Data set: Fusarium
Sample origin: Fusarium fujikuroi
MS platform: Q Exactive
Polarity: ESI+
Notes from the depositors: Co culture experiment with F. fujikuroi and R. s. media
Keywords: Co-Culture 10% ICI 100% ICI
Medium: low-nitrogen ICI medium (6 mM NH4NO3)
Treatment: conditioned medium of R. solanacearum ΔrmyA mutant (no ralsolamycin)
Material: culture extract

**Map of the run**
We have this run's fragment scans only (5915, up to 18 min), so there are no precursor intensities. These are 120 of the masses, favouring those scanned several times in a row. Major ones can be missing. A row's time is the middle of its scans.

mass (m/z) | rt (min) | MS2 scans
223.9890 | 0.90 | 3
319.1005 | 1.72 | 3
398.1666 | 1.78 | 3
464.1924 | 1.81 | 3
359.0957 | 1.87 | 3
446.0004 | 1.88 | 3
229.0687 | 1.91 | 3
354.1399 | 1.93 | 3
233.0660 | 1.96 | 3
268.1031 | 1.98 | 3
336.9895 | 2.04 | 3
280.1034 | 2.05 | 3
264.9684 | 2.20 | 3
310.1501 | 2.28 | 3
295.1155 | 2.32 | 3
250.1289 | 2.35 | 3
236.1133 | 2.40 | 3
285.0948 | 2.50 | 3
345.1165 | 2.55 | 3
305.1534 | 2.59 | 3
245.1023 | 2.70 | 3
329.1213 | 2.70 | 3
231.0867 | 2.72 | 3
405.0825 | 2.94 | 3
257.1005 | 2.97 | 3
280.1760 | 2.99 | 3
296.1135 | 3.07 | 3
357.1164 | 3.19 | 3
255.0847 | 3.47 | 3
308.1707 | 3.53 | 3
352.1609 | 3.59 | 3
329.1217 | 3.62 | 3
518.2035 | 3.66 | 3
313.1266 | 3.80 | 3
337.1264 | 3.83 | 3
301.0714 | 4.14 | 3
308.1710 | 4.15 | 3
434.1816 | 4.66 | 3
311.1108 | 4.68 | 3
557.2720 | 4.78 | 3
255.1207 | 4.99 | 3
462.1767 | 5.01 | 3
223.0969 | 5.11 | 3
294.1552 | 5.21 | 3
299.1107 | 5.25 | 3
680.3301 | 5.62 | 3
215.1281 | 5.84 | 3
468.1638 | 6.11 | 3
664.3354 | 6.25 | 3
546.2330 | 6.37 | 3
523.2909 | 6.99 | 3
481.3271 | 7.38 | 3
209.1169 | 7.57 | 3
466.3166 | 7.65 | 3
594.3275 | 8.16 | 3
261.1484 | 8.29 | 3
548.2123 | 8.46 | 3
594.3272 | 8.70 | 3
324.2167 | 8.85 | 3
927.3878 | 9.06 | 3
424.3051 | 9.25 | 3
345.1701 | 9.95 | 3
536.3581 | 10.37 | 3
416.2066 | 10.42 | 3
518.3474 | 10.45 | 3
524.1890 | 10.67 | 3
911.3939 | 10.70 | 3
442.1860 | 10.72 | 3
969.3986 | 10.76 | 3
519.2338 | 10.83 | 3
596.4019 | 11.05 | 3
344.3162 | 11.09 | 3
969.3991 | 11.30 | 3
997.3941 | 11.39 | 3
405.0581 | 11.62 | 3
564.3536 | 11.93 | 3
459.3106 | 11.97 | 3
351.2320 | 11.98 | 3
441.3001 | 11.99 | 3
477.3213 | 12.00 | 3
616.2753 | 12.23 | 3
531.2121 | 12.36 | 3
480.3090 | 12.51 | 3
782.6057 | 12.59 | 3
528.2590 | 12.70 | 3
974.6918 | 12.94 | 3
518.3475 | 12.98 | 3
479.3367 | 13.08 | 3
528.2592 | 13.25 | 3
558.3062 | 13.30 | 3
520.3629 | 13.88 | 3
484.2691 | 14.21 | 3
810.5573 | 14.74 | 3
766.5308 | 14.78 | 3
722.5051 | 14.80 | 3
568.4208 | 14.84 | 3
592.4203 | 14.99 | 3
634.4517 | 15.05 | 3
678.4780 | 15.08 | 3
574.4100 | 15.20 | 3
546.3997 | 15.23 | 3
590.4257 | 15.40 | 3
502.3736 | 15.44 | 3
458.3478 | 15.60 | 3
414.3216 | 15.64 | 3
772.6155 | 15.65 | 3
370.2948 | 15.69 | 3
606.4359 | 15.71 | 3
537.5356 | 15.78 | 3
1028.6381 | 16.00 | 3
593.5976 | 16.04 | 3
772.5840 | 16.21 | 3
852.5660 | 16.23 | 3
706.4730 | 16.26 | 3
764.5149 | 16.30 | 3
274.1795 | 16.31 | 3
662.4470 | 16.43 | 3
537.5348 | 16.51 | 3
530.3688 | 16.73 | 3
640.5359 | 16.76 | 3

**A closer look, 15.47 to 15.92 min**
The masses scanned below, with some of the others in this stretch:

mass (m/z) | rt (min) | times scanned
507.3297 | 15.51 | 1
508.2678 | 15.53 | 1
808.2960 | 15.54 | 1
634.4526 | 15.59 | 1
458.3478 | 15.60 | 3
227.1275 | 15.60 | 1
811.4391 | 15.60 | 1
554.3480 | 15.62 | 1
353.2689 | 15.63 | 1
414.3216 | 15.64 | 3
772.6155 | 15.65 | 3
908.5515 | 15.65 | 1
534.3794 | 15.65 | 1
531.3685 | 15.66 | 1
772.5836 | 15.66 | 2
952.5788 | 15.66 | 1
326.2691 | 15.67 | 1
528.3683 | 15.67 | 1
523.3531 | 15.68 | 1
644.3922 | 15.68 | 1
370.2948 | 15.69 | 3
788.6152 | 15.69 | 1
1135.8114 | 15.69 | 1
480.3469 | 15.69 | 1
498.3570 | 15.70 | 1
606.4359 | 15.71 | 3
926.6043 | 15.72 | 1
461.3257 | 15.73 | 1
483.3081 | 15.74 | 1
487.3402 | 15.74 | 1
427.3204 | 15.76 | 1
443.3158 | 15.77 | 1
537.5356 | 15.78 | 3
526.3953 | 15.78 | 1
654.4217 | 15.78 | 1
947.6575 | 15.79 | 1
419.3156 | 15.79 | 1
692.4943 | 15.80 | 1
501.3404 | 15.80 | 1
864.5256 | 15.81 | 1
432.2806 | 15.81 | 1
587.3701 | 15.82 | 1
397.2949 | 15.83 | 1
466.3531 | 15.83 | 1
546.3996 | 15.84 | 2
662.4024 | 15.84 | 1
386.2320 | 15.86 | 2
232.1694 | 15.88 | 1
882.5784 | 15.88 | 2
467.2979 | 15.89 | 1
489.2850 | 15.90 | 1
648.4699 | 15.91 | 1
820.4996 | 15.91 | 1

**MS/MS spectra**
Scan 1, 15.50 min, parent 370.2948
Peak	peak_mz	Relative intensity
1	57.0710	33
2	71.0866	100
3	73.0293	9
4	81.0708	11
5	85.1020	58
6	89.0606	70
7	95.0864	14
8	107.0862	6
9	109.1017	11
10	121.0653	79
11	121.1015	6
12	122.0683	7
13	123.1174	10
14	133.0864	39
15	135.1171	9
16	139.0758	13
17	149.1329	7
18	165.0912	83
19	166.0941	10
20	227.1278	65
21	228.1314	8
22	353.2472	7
Likely formula C21H36O4 ([M+NH4]+, ion C21H40NO4+).
Annotated peaks:
227.1278: C12H19O4+
165.0912: C10H13O2+
149.1329: C11H17+
139.0758: C8H11O2+
135.1171: C10H15+
123.1174: C9H15+
121.1015: C9H13+
121.0653: C8H9O+
109.1017: C8H13+
107.0862: C8H11+
95.0864: C7H11+
85.1020: C6H13+
81.0708: C6H9+
73.0293: C3H5O2+
71.0866: C5H11+
57.0710: C4H9+

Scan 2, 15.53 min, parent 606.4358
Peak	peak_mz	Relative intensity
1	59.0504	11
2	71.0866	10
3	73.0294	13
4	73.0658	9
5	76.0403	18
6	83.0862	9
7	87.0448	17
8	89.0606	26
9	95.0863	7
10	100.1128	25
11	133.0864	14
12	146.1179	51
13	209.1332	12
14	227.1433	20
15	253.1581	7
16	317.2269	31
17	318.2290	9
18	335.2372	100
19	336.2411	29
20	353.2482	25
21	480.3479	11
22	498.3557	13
Likely formula C35H59NO7 ([M+H]+, ion C35H60NO7+). Class: Steroids and steroid derivatives.
Annotated peaks:
498.3557: C28H50O7+•
480.3479: C28H48O6+•
317.2269: C24H29+
227.1433: C16H19O+
209.1332: C16H17+
146.1179: C7H16NO2+
100.1128: C6H14N+
95.0863: C7H11+
87.0448: C4H7O2+
83.0862: C6H11+
76.0403: C2H6NO2+
73.0658: C4H9O+
73.0294: C3H5O2+
71.0866: C5H11+

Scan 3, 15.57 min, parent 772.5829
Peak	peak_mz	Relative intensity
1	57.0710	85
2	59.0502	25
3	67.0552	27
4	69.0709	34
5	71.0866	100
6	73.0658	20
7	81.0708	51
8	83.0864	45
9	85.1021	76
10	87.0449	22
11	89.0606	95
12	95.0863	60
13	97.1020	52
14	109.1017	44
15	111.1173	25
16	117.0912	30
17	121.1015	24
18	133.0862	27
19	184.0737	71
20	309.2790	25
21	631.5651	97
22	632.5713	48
Ion formula C43H83NO8P+; adduct and structure open. Class: Glycerophospholipids.
Annotated peaks:
309.2790: C20H37O2+
184.0737: C5H15NO4P+
121.1015: C9H13+
117.0912: C6H13O2+
111.1173: C8H15+
109.1017: C8H13+
97.1020: C7H13+
95.0863: C7H11+
87.0449: C4H7O2+
85.1021: C6H13+
83.0864: C6H11+
81.0708: C6H9+
73.0658: C4H9O+
71.0866: C5H11+
69.0709: C5H9+
67.0552: C5H7+
59.0502: C3H7O+
57.0710: C4H9+

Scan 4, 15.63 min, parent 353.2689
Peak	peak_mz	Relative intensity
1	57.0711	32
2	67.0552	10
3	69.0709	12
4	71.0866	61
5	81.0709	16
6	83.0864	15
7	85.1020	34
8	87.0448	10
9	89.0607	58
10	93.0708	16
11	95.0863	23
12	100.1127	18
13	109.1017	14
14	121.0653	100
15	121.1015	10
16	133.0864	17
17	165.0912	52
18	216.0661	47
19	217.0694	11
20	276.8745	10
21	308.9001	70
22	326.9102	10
Elutes with scan 1, and together they fit one molecule, C21H36O4, as [M+NH4]+ there and [M+H]+ here. [M+H]+ of C21H36O4; a weak lead is 2-[2-[2-(4-nonylphenoxy)ethoxy]ethoxy]ethanol, CCCCCCCCCc1ccc(OCCOCCOCCO)cc1 or something close to it.
Annotated peaks:
165.0912: C10H13O2+
121.1015: C9H13+
121.0653: C8H9O+
109.1017: C8H13+
95.0863: C7H11+
93.0708: C7H9+
87.0448: C4H7O2+
85.1020: C6H13+
83.0864: C6H11+
81.0709: C6H9+
71.0866: C5H11+
69.0709: C5H9+
67.0552: C5H7+
57.0711: C4H9+
Candidates for C21H36O4 [M+H]+, with the chance of each:
2-[2-[2-(4-nonylphenoxy)ethoxy]ethoxy]ethanol, CCCCCCCCCc1ccc(OCCOCCOCCO)cc1 20%
something else 80%

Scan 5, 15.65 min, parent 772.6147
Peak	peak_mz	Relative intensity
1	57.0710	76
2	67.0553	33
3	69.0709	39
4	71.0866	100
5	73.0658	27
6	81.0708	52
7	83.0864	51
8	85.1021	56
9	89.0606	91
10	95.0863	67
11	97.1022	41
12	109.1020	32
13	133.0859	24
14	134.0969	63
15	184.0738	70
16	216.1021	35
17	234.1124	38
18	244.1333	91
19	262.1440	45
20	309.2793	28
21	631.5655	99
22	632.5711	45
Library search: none. Formula: undetermined. Fragments with one fitting formula: 134.0969 C9H12N+, 109.1020 C8H13+, 97.1022 C7H13+, 95.0863 C7H11+, 89.0606 C4H9O2+, 85.1021 C6H13+, 83.0864 C6H11+, 81.0708 C6H9+, 73.0658 C4H9O+. Possible markers: 89.0606 (polyethylene glycol unit).

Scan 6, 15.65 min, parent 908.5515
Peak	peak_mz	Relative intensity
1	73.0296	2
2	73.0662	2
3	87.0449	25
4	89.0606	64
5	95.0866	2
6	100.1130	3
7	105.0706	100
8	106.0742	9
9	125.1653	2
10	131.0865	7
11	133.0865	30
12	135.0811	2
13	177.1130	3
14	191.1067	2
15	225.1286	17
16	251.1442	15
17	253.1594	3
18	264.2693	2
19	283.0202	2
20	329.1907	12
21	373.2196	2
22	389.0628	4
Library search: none. Formula: undetermined. Fragments with one fitting formula: 133.0865 C6H13O3+, 131.0865 C10H11+, 105.0706 C8H9+, 89.0606 C4H9O2+, 87.0449 C4H7O2+. Possible markers: 133.0865 (polyethylene glycol unit), 89.0606 (polyethylene glycol unit).

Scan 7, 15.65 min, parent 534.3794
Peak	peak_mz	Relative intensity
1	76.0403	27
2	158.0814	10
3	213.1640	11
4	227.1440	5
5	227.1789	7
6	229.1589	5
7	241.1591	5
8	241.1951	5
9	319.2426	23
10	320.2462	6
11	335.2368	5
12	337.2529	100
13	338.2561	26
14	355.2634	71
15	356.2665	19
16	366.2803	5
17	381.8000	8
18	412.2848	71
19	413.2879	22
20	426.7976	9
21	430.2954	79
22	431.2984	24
Ion formula probably C31H52NO6+. Class: Steroids and steroid derivatives.
Annotated peaks:
430.2954: C26H40NO4+
412.2848: C23H40O6+•
355.2634: C24H35O2+
241.1951: C18H25+
241.1591: C17H21O+
229.1589: C16H21O+
227.1440: C16H19O+
213.1640: C16H21+
158.0814: C7H12NO3+
76.0403: C2H6NO2+

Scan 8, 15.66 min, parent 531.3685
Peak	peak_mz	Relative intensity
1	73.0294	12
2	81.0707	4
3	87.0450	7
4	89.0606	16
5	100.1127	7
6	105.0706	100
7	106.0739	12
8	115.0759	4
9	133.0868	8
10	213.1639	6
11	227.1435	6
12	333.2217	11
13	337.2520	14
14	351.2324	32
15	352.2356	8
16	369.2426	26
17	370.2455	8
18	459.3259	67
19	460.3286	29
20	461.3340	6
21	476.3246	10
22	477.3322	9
Ion formula probably C32H51O6+. Another ion of the same compound would help confirm this.
Annotated peaks:
459.3259: C32H43O2+
369.2426: C24H33O3+
227.1435: C16H19O+
213.1639: C16H21+
115.0759: C6H11O2+
105.0706: C8H9+
87.0450: C4H7O2+
81.0707: C6H9+
73.0294: C3H5O2+

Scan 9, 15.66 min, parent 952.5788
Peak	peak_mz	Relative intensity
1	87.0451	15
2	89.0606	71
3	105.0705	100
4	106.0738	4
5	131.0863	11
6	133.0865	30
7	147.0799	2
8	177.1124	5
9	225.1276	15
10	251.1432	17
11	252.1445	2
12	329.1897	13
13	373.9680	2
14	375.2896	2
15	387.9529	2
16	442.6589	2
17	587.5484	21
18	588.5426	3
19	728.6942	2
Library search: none. Formula: undetermined. Fragments with one fitting formula: 133.0865 C6H13O3+, 131.0863 C10H11+, 105.0705 C8H9+, 89.0606 C4H9O2+, 87.0451 C4H7O2+. Possible markers: 133.0865 (polyethylene glycol unit), 89.0606 (polyethylene glycol unit).

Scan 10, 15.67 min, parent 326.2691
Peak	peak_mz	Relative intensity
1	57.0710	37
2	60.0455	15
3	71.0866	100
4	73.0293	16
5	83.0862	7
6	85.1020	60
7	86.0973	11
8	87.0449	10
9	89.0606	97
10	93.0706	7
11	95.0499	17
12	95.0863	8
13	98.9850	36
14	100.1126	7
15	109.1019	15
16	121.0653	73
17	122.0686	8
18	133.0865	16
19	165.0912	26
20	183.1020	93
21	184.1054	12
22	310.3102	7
Likely formula C19H32O3 ([M+NH4]+, ion C19H36NO3+).
Annotated peaks:
183.1020: C10H15O3+
165.0912: C10H13O2+
121.0653: C8H9O+
109.1019: C8H13+
95.0863: C7H11+
95.0499: C6H7O+
93.0706: C7H9+
87.0449: C4H7O2+
85.1020: C6H13+
83.0862: C6H11+
73.0293: C3H5O2+
71.0866: C5H11+
57.0710: C4H9+
Candidates for C19H32O3 [M+NH4]+, with the chance of each:
2-[2-[4-(2-methyloctan-2-yl)phenoxy]ethoxy]ethanol, CCCCCCC(C)(C)c1ccc(OCCOCCO)cc1 13%
2-[2-[4-(3,6-dimethylheptan-3-yl)phenoxy]ethoxy]ethanol, CCC(C)(CCC(C)C)c1ccc(OCCOCCO)cc1 5%
2-[2-(4-nonan-2-ylphenoxy)ethoxy]ethanol, CCCCCCCC(C)c1ccc(OCCOCCO)cc1 4%
something else 78%

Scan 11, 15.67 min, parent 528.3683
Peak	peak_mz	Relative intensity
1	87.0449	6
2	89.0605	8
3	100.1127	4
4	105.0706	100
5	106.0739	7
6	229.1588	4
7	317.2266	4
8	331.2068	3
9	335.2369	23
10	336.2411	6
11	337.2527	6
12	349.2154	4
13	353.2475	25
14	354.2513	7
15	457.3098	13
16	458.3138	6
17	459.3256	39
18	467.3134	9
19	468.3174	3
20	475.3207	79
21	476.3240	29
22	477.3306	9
Likely formula C32H46O5 ([M+NH4]+, ion C32H50NO5+). Class: Steroids and steroid derivatives.
Annotated peaks:
475.3207: C32H43O3+ (2 H2O + NH3 lost)
353.2475: C24H33O2+
337.2527: C24H33O+
335.2369: C24H31O+
105.0706: C8H9+
87.0449: C4H7O2+

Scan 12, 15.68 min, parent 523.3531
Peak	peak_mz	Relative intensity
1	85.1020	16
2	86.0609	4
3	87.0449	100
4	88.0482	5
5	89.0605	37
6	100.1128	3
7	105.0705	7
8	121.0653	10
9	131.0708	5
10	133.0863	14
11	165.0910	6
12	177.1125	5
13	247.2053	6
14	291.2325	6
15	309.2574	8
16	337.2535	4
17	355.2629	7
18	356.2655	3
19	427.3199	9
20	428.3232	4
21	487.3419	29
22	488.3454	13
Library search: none. Formula: undetermined. Fragments with one fitting formula: 133.0863 C6H13O3+, 121.0653 C8H9O+, 105.0705 C8H9+, 89.0605 C4H9O2+, 87.0449 C4H7O2+, 85.1020 C6H13+. Possible markers: 89.0605 (polyethylene glycol unit).

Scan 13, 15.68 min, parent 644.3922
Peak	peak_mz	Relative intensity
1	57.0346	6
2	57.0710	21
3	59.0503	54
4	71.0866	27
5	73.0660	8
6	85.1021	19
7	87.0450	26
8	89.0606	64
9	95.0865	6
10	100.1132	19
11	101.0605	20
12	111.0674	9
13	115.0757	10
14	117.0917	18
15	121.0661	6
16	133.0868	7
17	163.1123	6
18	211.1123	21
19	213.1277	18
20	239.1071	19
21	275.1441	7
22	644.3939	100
Appears at about the same time as scan 2, and the two masses fit one molecule, C35H59NO7, as [M+H]+ there and [M+K]+ here. The ion is then C35H59KNO7+.
Annotated peaks:
644.3939: C35H59KNO7+ (precursor)
275.1441: C20H19O+
239.1071: C16H15O2+
213.1277: C15H17O+
211.1123: C15H15O+
163.1123: C11H15O+
121.0661: C8H9O+
117.0917: C6H13O2+
115.0757: C6H11O2+
101.0605: C5H9O2+
100.1132: C6H14N+
95.0865: C7H11+
87.0450: C4H7O2+
85.1021: C6H13+
73.0660: C4H9O+
71.0866: C5H11+
59.0503: C3H7O+
57.0710: C4H9+
57.0346: C3H5O+

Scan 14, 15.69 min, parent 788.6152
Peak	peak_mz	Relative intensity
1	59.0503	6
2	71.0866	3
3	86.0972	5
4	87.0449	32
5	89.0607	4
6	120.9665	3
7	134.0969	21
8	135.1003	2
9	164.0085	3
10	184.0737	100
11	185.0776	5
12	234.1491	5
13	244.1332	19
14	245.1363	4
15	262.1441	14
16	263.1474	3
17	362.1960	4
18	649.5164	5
[M+H]+ of PC 36:1, C44H86NO8P (rule-based lipid annotation).
Annotated peaks:
649.5164: C36H74O7P+
262.1441: C15H20NO3+
244.1332: C15H18NO2+
234.1491: C14H20NO2+
184.0737: C5H15NO4P+
134.0969: C9H12N+
87.0449: C4H7O2+
86.0972: C5H12N+
59.0503: C3H7O+

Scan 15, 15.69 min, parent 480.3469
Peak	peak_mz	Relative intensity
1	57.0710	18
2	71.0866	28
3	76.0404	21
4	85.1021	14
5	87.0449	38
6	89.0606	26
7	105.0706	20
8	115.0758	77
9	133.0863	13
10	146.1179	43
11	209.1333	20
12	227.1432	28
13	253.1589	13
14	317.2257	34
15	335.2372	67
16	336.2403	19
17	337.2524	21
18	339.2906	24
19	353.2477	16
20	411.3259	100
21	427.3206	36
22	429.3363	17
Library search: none. Formula: undetermined. Fragments with one fitting formula: 146.1179 C7H16NO2+, 133.0863 C6H13O3+, 115.0758 C6H11O2+, 105.0706 C8H9+, 89.0606 C4H9O2+, 87.0449 C4H7O2+, 85.1021 C6H13+. Possible markers: 89.0606 (polyethylene glycol unit).

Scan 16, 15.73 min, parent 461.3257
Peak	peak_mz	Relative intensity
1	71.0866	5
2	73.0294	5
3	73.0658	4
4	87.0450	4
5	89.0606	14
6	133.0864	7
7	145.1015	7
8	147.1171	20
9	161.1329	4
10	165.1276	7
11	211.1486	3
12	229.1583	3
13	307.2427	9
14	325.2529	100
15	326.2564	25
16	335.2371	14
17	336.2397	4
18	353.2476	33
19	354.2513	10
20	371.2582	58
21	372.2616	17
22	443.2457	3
Likely formula C28H44O5 ([M+H]+, ion C28H45O5+). Class: Steroids and steroid derivatives.
Annotated peaks:
371.2582: C24H35O3+ (C4H10O2 lost)
325.2529: C23H33O+
165.1276: C11H17O+
161.1329: C12H17+
147.1171: C11H15+
145.1015: C11H13+
73.0658: C4H9O+
73.0294: C3H5O2+
71.0866: C5H11+

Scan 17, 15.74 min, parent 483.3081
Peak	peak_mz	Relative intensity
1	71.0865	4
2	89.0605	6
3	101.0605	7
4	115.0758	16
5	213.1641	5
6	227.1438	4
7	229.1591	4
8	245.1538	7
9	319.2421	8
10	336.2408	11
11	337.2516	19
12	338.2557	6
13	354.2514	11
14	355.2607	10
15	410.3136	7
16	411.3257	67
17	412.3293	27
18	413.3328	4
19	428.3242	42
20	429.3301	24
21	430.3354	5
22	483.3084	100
Elutes with scan 16, and the two masses fit one molecule, C28H44O5, as [M+H]+ there and [M+Na]+ here. The ion is then C28H44NaO5+.
Annotated peaks:
483.3084: C28H44NaO5+ (precursor)
355.2607: C22H36NaO2+
337.2516: C22H34NaO+
245.1538: C16H21O2+
229.1591: C16H21O+
227.1438: C16H19O+
213.1641: C16H21+
115.0758: C6H11O2+
101.0605: C5H9O2+
71.0865: C5H11+

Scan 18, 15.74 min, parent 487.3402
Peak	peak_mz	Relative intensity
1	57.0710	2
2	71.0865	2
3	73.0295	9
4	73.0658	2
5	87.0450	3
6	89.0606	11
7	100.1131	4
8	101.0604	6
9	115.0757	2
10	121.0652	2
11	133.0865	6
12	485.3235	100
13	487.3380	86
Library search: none. Formula: undetermined. Fragments with one fitting formula: 133.0865 C6H13O3+, 101.0604 C5H9O2+, 89.0606 C4H9O2+.

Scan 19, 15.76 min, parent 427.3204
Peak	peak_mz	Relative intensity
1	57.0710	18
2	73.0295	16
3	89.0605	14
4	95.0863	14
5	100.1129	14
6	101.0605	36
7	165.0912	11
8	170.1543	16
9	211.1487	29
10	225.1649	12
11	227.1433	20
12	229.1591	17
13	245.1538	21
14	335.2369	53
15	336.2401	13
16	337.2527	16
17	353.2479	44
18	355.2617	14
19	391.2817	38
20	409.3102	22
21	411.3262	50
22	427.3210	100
Likely formula C28H46O5 ([M+H-2H2O]+, ion C28H43O3+). Class: Steroids and steroid derivatives.
Annotated peaks:
427.3210: C28H43O3+ (precursor)
409.3102: C28H41O2+ (H2O lost)
353.2479: C24H33O2+ (C4H10O lost)
337.2527: C24H33O+ (C4H10O2 lost)
245.1538: C16H21O2+
229.1591: C16H21O+
227.1433: C16H19O+
225.1649: C17H21+
211.1487: C16H19+
165.0912: C10H13O2+
101.0605: C5H9O2+
95.0863: C7H11+
73.0295: C3H5O2+
57.0710: C4H9+

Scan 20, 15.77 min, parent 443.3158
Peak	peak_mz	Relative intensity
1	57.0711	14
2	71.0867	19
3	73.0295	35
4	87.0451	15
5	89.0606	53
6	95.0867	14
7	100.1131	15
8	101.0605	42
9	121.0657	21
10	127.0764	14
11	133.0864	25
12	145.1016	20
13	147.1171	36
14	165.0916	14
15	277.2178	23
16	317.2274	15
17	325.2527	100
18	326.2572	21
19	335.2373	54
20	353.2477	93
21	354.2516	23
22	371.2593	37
Ion formula probably C28H43O4+. May be an in-source fragment.
Annotated peaks:
371.2593: C24H35O3+ (C4H8O lost)
353.2477: C24H33O2+ (C4H10O2 lost)
325.2527: C23H33O+
277.2178: C18H29O2+
165.0916: C10H13O2+
147.1171: C11H15+
145.1016: C11H13+
127.0764: C7H11O2+
121.0657: C8H9O+
101.0605: C5H9O2+
95.0867: C7H11+
87.0451: C4H7O2+
73.0295: C3H5O2+
71.0867: C5H11+

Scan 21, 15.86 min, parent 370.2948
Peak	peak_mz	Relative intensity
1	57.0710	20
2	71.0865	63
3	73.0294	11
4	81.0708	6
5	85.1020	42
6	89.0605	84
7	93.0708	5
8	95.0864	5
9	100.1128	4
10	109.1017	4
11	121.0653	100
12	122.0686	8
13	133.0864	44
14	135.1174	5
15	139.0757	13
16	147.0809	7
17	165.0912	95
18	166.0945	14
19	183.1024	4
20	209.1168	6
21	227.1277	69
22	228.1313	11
This mass peaks at the same time as that of scan 4, and together they fit one molecule, C21H36O4, as [M+H]+ there and [M+NH4]+ here. That would make the ion C21H40NO4+.
Annotated peaks:
227.1277: C12H19O4+
183.1024: C10H15O3+
165.0912: C10H13O2+
147.0809: C10H11O+
139.0757: C8H11O2+
135.1174: C10H15+
121.0653: C8H9O+
109.1017: C8H13+
95.0864: C7H11+
93.0708: C7H9+
85.1020: C6H13+
81.0708: C6H9+
73.0294: C3H5O2+
71.0865: C5H11+
57.0710: C4H9+

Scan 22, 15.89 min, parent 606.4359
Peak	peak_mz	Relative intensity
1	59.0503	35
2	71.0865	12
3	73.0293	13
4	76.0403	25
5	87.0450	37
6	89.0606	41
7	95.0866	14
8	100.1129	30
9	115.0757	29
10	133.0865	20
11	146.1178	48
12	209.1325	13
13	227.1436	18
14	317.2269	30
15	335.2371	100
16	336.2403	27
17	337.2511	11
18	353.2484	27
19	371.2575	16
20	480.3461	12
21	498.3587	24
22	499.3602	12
Likely formula C35H59NO7 ([M+H]+, ion C35H60NO7+). Class: Steroids and steroid derivatives.
Annotated peaks:
498.3587: C28H50O7+•
480.3461: C28H48O6+•
317.2269: C24H29+
227.1436: C16H19O+
209.1325: C16H17+
146.1178: C7H16NO2+
115.0757: C6H11O2+
100.1129: C6H14N+
95.0866: C7H11+
87.0450: C4H7O2+
76.0403: C2H6NO2+
73.0293: C3H5O2+
71.0865: C5H11+
59.0503: C3H7O+

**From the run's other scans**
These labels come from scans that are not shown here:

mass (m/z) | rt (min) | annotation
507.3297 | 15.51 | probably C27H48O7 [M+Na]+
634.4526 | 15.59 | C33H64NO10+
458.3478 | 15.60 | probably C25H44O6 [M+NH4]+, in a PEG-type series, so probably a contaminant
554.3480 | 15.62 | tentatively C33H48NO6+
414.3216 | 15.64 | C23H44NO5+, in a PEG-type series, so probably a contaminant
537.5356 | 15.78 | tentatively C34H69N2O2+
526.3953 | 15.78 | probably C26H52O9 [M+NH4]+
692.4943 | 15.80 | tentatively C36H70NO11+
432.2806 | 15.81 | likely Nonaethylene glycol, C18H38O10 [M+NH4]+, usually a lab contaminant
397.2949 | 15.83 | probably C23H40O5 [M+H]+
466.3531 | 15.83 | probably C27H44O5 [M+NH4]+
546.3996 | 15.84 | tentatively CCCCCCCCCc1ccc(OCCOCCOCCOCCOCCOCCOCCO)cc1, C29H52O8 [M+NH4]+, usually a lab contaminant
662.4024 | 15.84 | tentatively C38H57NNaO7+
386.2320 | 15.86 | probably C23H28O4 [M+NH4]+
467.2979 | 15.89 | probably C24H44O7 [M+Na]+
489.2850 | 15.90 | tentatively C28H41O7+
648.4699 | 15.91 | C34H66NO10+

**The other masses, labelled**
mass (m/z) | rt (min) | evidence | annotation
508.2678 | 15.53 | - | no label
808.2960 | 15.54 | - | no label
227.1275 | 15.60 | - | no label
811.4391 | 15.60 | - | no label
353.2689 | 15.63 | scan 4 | tentatively 2-[2-[2-(4-nonylphenoxy)ethoxy]ethoxy]ethanol or an isomer, C21H36O4 [M+H]+, usually a lab contaminant
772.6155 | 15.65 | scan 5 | no label
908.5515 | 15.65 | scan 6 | no label
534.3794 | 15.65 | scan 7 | tentatively C31H52NO6+
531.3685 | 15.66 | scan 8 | tentatively C32H51O6+
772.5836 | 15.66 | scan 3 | C43H83NO8P+
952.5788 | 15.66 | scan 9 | no label
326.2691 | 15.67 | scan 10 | probably C19H32O3 [M+NH4]+
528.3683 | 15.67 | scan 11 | probably C32H46O5 [M+NH4]+
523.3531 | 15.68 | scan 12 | no label
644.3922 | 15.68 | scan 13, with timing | probably [M+K]+ of the molecule that gives 606.4359 (C35H59NO7)
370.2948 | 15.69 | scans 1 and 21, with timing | probably [M+NH4]+ of the molecule that gives 353.2689 (C21H36O4), usually a lab contaminant
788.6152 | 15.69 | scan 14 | PC 36:1, C44H86NO8P [M+H]+
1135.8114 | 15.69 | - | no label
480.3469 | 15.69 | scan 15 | no label
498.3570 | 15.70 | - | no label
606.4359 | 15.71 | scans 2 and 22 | probably C35H59NO7 [M+H]+
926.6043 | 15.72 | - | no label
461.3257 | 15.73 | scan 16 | probably C28H44O5 [M+H]+
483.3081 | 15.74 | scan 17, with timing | probably [M+Na]+ of the molecule that gives 461.3257 (C28H44O5)
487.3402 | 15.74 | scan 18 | no label
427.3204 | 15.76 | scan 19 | probably C28H46O5 [M+H-2H2O]+
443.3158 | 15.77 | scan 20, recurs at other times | tentatively C28H43O4+ (perhaps background, or a peak's tail)
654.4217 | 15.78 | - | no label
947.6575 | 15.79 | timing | probably [2M+Na]+ of the molecule that gives 427.3204 (C28H46O5)
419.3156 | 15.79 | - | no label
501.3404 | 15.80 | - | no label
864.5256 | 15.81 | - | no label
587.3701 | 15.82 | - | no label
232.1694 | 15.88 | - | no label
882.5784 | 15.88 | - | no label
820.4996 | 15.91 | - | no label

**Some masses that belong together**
- At 15.63 min, 2 masses probably come from one molecule, tentatively 2-[2-[2-(4-nonylphenoxy)ethoxy]ethoxy]ethanol or an isomer (C21H36O4), usually a lab contaminant: 353.2689 [M+H]+ and 370.2948 [M+NH4]+.
- At 15.71 min, 2 masses probably come from one molecule, C35H59NO7: 606.4359 [M+H]+ and 644.3922 [M+K]+.
- At 15.73 min, 2 masses probably come from one molecule, C28H44O5: 461.3257 [M+H]+ and 483.3081 [M+Na]+.
- At 15.76 min, 2 masses probably come from one molecule, C28H46O5: 427.3204 [M+H-2H2O]+ and 947.6575 [2M+Na]+.